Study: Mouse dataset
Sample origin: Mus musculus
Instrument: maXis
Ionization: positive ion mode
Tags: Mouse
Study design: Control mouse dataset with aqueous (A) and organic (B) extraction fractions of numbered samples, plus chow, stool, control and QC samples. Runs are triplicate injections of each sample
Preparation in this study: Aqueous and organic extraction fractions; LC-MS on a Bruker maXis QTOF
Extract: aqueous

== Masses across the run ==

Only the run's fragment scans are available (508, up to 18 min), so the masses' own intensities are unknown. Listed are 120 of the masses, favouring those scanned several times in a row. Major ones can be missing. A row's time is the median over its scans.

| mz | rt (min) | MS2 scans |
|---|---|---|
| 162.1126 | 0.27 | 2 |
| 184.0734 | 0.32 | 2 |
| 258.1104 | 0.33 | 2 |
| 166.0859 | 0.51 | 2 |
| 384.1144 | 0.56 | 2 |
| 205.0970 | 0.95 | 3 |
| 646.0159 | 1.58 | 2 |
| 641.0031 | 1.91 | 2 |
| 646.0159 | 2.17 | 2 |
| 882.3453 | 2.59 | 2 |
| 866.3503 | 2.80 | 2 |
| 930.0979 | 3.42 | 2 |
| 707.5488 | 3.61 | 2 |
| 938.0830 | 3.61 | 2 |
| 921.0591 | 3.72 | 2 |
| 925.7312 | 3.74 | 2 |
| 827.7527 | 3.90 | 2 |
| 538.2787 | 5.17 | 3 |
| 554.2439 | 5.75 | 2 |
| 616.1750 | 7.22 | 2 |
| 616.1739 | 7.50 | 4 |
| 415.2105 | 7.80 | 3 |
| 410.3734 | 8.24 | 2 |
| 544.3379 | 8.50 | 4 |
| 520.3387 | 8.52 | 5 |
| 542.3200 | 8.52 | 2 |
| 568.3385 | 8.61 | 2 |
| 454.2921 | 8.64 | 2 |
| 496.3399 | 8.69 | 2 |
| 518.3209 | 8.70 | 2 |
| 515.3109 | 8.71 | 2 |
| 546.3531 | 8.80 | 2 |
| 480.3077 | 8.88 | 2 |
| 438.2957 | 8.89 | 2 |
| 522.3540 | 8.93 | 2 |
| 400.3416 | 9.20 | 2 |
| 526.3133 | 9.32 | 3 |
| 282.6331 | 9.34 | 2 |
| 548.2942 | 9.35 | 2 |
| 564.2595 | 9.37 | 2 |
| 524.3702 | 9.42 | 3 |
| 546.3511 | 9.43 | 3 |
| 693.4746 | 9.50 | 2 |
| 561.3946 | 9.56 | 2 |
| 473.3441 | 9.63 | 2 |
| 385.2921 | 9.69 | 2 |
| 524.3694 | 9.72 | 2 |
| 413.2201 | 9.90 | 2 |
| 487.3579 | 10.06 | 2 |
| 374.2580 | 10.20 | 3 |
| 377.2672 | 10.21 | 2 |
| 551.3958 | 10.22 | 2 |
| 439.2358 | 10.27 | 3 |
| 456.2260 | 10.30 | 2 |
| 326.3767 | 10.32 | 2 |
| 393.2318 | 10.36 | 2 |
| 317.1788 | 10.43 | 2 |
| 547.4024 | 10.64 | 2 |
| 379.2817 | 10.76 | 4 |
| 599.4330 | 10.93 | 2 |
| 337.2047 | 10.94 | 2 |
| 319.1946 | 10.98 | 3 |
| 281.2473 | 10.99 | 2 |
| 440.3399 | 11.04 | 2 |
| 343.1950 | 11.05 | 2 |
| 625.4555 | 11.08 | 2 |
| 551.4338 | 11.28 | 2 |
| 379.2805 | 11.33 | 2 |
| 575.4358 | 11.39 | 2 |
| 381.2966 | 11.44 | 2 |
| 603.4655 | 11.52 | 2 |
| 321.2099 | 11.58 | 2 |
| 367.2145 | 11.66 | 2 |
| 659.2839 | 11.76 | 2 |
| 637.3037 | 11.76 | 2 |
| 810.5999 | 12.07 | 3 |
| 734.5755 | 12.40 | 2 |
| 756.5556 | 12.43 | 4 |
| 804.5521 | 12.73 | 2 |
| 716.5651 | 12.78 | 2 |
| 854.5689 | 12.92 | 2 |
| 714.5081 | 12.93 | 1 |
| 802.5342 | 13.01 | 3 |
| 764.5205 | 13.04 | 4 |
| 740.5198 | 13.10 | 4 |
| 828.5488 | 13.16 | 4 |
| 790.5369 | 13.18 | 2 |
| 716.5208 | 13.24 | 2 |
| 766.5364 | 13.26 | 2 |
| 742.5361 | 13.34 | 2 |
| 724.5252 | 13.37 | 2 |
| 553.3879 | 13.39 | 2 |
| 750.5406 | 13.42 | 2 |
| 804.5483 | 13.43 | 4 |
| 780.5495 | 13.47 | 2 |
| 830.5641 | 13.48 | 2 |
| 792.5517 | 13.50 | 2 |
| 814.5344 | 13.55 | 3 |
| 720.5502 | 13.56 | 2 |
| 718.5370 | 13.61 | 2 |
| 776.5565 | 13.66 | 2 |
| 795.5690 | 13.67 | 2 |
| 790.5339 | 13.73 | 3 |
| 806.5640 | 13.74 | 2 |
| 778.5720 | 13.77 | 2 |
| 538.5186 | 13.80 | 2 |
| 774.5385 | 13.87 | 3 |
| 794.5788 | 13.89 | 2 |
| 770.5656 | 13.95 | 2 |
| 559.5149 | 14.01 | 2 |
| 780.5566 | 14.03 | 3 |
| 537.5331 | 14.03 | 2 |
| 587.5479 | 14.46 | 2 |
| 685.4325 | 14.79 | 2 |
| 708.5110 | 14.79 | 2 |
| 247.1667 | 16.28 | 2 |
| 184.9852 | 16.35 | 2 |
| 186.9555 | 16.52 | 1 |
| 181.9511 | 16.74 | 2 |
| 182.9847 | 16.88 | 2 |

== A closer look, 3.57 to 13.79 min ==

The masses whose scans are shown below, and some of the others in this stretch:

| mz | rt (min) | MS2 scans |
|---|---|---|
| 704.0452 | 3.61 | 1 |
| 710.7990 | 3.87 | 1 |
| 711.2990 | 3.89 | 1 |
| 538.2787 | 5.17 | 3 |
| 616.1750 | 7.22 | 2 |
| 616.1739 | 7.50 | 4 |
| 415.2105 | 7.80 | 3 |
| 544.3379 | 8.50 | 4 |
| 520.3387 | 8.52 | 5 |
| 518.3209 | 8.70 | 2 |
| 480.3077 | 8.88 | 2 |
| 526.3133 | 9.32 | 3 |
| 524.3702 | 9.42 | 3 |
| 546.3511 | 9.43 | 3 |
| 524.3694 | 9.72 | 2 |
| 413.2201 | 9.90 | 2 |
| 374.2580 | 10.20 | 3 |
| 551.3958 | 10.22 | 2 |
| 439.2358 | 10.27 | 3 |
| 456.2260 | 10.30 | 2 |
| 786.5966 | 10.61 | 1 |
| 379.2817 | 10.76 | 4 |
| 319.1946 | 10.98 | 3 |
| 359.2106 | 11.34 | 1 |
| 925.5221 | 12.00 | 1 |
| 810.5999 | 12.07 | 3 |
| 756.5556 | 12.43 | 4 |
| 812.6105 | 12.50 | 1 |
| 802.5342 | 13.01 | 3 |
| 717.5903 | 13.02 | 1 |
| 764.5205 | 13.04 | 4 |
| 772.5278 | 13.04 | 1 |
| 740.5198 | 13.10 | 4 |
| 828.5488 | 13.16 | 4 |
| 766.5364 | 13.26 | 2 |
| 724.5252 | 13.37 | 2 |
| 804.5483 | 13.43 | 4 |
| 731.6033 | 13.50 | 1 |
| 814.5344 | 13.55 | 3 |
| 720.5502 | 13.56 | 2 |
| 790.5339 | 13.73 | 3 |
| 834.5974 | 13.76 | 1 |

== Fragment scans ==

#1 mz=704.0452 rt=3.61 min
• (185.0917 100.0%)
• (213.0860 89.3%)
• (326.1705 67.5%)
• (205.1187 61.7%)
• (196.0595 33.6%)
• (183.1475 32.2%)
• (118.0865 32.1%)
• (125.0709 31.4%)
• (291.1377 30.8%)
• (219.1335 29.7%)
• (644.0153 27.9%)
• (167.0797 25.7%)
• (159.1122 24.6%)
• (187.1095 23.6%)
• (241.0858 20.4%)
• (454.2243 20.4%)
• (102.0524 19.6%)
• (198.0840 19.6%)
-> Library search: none. Formula: undetermined. Low-mass fragments fit 118.0865 C5H12NO2+.

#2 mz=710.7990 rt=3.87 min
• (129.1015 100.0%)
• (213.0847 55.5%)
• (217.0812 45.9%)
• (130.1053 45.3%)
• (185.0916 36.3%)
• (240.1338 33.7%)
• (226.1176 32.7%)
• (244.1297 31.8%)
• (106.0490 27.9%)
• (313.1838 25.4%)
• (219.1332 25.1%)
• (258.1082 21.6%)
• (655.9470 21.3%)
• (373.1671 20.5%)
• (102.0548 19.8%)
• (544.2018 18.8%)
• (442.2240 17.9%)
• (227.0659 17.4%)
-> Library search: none. Formula: undetermined. Low-mass fragments fit 106.0490 C3H8NO3+, 102.0548 C4H8NO2+.

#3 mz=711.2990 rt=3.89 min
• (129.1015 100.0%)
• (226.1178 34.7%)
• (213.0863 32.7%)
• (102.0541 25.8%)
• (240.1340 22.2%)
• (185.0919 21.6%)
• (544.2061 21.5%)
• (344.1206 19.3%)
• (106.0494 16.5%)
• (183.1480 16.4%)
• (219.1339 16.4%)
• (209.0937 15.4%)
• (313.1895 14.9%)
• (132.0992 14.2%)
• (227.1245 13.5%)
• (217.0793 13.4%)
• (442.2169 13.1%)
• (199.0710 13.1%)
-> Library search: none. Formula: undetermined. Low-mass fragments fit 106.0494 C3H8NO3+, 102.0541 C4H8NO2+.

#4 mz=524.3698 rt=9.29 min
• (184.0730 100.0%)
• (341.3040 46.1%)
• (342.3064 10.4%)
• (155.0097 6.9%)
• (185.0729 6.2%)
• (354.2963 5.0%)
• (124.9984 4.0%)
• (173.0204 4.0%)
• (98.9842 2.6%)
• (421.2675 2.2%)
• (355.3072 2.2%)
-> Composition C26H55NO7P+; not identified further. Estimated probability 1.00. Likely class: Glycerophospholipids.
Peak assignments: 124.9984 = C2H6O4P+ | 155.0097 = C3H8O5P+ | 184.0730 = C5H15NO4P+ | 341.3040 = C21H41O3+ | 354.2963 = C21H40NO3+

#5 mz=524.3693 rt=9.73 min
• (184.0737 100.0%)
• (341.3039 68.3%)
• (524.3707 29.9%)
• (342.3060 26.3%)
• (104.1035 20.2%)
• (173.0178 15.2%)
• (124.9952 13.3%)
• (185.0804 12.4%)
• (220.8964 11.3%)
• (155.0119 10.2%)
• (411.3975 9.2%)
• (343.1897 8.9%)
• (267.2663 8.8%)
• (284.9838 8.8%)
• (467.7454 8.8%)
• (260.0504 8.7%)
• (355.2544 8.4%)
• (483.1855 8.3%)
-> Composition C26H55NO7P+; not identified further. Estimated probability 0.98. Likely class: Glycerophospholipids.
Peak assignments: 185.0804 = C9H13O4+ | 267.2663 = C18H35O+ | 341.3039 = C21H41O3+ | 524.3707 = C26H55NO7P+ precursor

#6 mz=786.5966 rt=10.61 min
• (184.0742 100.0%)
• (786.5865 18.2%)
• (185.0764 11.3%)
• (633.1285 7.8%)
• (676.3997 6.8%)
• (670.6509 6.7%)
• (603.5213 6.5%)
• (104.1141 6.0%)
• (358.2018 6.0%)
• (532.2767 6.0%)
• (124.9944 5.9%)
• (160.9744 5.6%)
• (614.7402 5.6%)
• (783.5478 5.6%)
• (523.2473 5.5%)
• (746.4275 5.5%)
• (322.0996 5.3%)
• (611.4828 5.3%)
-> Composition C44H85NO8P+; not identified further. Estimated probability 0.96. Likely class: Glycerophospholipids.
Peak assignments: 358.2018 = C21H28NO4+

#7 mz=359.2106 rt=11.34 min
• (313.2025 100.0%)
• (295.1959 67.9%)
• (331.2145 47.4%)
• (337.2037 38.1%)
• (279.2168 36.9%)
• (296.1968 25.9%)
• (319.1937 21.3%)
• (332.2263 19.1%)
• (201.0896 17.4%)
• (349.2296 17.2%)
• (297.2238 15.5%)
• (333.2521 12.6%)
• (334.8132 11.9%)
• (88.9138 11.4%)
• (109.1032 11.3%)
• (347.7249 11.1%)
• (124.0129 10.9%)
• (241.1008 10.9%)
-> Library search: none. Candidate ion formulas, none certain: C16H31N4O3S+ 0.16. Losses from the precursor: CO to 331.2145, CH2O2 + H2O to 295.1959.

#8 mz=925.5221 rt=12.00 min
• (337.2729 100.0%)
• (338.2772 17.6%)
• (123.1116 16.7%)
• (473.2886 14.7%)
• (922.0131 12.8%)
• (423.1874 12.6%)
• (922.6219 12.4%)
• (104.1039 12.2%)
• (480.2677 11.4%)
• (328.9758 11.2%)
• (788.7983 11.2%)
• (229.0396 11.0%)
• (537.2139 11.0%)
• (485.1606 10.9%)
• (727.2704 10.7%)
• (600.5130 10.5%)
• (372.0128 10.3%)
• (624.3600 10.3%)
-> [M+H]+ of C45H82O15P2; probably CCCCCC=CCC=CCCCCCCCC(=O)OCC(O)COP(=O)(O)OCC(O)COP(=O)(O)OCC(O)COC(=O)CCCCCCCC=CCC=CCCCCC or a near isomer. A better scan would help confirm this. Estimated probability 0.71.
Structure candidates for C45H82O15P2 [M+H]+, most likely first: CCCCCC=CCC=CCCCCCCCC(=O)OCC(O)COP(=O)(O)OCC(O)COP(=O)(O)OCC(O)COC(=O)CCCCCCCC=CCC=CCCCCC 30% | DLCL 36:4, CCCCCC=CC=CCCCCCCCCC(=O)OCC(O)COP(=O)(O)OCC(O)COP(=O)(O)OCC(O)COC(=O)CCCCCCCCC=CC=CCCCCC 3% | CCC=CC=CC=CCCCCCCCCCC(=O)OCC(O)COP(=O)(O)OCC(O)COP(=O)(O)OCC(O)COC(=O)CCCCCCCCCC=CCCCCCC 3% | CCCCCC=CCC=CCC=CCCCCC(=O)OCC(O)COP(=O)(O)OCC(O)COP(=O)(O)OCC(O)COC(=O)CCCCCCCC=CCCCCCCCC 3% | none of these 61%
Peak assignments: 337.2729 = C21H37O3+

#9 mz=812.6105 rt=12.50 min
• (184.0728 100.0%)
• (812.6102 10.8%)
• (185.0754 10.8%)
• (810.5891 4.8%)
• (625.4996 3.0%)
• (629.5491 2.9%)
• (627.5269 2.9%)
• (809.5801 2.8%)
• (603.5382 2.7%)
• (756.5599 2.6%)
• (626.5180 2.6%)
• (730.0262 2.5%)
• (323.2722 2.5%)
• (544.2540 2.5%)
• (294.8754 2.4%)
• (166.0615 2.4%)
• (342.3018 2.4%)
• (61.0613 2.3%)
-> Level 3: PC 38:3 | C46H86NO8P | [M+H]+.
Peak assignments: 184.0728 = C5H15NO4P+ | 812.6102 = C46H87NO8P+ precursor

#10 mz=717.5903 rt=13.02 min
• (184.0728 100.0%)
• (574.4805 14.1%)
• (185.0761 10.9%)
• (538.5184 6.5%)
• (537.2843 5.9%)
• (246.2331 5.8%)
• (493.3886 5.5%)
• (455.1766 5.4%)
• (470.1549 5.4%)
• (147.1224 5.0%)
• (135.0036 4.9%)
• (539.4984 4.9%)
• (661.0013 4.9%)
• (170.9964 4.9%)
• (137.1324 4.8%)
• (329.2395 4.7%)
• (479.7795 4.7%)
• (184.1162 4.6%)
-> [M+H]+ of SM 35:1;O2, C40H81N2O6P (rule-based lipid annotation). Only the total of carbons and double bonds is known.
Peak assignments: 137.1324 = C10H17+ | 184.0728 = C5H15NO4P+ | 538.5184 = C34H68NO3+

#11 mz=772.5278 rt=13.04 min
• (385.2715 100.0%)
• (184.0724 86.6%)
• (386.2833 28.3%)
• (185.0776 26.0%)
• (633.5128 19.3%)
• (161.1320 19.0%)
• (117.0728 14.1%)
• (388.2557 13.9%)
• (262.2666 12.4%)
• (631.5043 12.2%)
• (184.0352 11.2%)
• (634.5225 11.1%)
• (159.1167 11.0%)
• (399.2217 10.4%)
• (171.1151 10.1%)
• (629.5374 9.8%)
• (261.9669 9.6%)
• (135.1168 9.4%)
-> Composition C45H75NO7P+; not identified further. Estimated probability 0.96.
Peak assignments: 135.1168 = C10H15+ | 159.1167 = C12H15+ | 161.1320 = C12H17+ | 171.1151 = C13H15+ | 184.0352 = C4H11NO5P+ | 184.0724 = C5H15NO4P+

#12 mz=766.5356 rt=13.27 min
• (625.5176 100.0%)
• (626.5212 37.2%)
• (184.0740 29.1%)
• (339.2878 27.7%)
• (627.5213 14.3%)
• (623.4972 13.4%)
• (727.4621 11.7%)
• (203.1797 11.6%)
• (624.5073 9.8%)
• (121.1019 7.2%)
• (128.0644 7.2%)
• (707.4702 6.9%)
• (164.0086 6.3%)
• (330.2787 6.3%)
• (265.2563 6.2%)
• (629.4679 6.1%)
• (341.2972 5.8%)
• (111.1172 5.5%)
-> Composition C43H77NO8P+; not identified further. Estimated probability 0.99. Likely class: Glycerophospholipids.
Peak assignments: 111.1172 = C8H15+ | 121.1019 = C9H13+ | 203.1797 = C15H23+ | 330.2787 = C22H36NO+ | 339.2878 = C21H39O3+ | 624.5073 = C37H71NO4P+ | 625.5176 = C41H69O4+ | 629.4679 = C39H66O4P+

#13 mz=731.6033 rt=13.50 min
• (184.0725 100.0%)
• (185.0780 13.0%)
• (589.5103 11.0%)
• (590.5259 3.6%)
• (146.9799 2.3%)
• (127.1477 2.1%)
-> Composition C41H84N2O6P+; not identified further. Estimated probability 1.00.
Peak assignments: 184.0725 = C5H15NO4P+

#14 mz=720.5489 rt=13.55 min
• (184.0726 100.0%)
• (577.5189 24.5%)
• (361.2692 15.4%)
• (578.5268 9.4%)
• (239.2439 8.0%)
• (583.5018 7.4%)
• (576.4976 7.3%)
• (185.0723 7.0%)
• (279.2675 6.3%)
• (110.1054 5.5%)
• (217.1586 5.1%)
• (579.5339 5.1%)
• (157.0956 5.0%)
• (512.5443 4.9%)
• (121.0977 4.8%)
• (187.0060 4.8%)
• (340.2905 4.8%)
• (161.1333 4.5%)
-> Ion formula probably C39H79NO8P+. Estimated probability 0.76. Likely class: Glycerophospholipids.
Peak assignments: 184.0726 = C5H15NO4P+ | 217.1586 = C15H21O+ | 279.2675 = C19H35O+ | 576.4976 = C36H66NO4+ | 577.5189 = C37H69O4+ | 578.5268 = C33H73NO4P+ | 579.5339 = C37H71O4+

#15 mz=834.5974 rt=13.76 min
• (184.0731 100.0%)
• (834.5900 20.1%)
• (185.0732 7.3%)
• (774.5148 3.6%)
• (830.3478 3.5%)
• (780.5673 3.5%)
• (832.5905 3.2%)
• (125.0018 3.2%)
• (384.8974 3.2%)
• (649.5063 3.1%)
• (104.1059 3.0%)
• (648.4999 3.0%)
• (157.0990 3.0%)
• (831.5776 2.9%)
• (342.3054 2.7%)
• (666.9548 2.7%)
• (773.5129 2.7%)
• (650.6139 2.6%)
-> phosphatidylcholine; PC 40:6; C48H84NO8P; [M+H]+. Sum composition; the individual chains are not resolved.
Peak assignments: 184.0731 = C5H15NO4P+ | 834.5900 = C48H85NO8P+ precursor

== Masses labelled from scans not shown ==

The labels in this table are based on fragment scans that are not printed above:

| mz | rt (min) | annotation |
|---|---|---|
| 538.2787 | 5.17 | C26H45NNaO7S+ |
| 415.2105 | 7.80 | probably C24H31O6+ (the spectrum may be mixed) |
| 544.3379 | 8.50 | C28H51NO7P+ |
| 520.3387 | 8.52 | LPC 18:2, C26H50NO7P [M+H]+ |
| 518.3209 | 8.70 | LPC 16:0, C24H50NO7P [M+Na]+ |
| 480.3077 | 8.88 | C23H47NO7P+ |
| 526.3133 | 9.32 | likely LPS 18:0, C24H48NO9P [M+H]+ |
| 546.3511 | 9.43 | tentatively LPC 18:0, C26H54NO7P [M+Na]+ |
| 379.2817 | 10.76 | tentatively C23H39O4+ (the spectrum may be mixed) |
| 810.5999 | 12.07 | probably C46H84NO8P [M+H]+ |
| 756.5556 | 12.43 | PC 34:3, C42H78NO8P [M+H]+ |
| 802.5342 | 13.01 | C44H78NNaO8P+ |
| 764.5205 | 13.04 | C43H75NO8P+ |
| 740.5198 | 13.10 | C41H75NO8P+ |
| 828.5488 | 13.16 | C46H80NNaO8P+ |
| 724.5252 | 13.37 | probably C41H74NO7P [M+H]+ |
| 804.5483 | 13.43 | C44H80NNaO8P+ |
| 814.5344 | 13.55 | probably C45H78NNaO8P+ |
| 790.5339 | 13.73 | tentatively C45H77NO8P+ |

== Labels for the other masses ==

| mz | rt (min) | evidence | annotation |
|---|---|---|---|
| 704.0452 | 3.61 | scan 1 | no label |
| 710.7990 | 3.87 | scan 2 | no label |
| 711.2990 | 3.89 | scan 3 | no label |
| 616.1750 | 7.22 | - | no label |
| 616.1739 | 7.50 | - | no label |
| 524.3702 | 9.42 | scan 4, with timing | probably [M+H]+ of the molecule that gives 546.3511 (tentatively LPC 18:0) |
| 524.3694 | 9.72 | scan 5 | C26H55NO7P+ |
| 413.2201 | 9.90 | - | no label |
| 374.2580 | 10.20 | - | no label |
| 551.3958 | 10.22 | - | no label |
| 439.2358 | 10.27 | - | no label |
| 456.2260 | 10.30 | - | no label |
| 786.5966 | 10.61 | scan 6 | C44H85NO8P+ |
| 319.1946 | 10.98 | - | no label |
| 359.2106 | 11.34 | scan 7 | no label |
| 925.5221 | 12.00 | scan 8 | likely CCCCCC=CCC=CCCCCCCCC(=O)OCC(O)COP(=O)(O)OCC(O)COP(=O)(O)OCC(O)COC(=O)CCCCCCCC=CCC=CCCCCC or an isomer, C45H82O15P2 [M+H]+ |
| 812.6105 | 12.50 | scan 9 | PC 38:3, C46H86NO8P [M+H]+ |
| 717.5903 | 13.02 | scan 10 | SM 35:1;O2, C40H81N2O6P [M+H]+ |
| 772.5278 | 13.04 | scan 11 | C45H75NO7P+ |
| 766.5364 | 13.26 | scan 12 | C43H77NO8P+ |
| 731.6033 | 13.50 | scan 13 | C41H84N2O6P+ |
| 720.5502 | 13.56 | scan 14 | tentatively C39H79NO8P+ |
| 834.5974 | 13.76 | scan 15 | PC 40:6, C48H84NO8P [M+H]+ |

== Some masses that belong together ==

- At 9.43 min, 2 masses probably come from one molecule, tentatively LPC 18:0 (C26H54NO7P): 546.3511 [M+Na]+ and 524.3702 [M+H]+.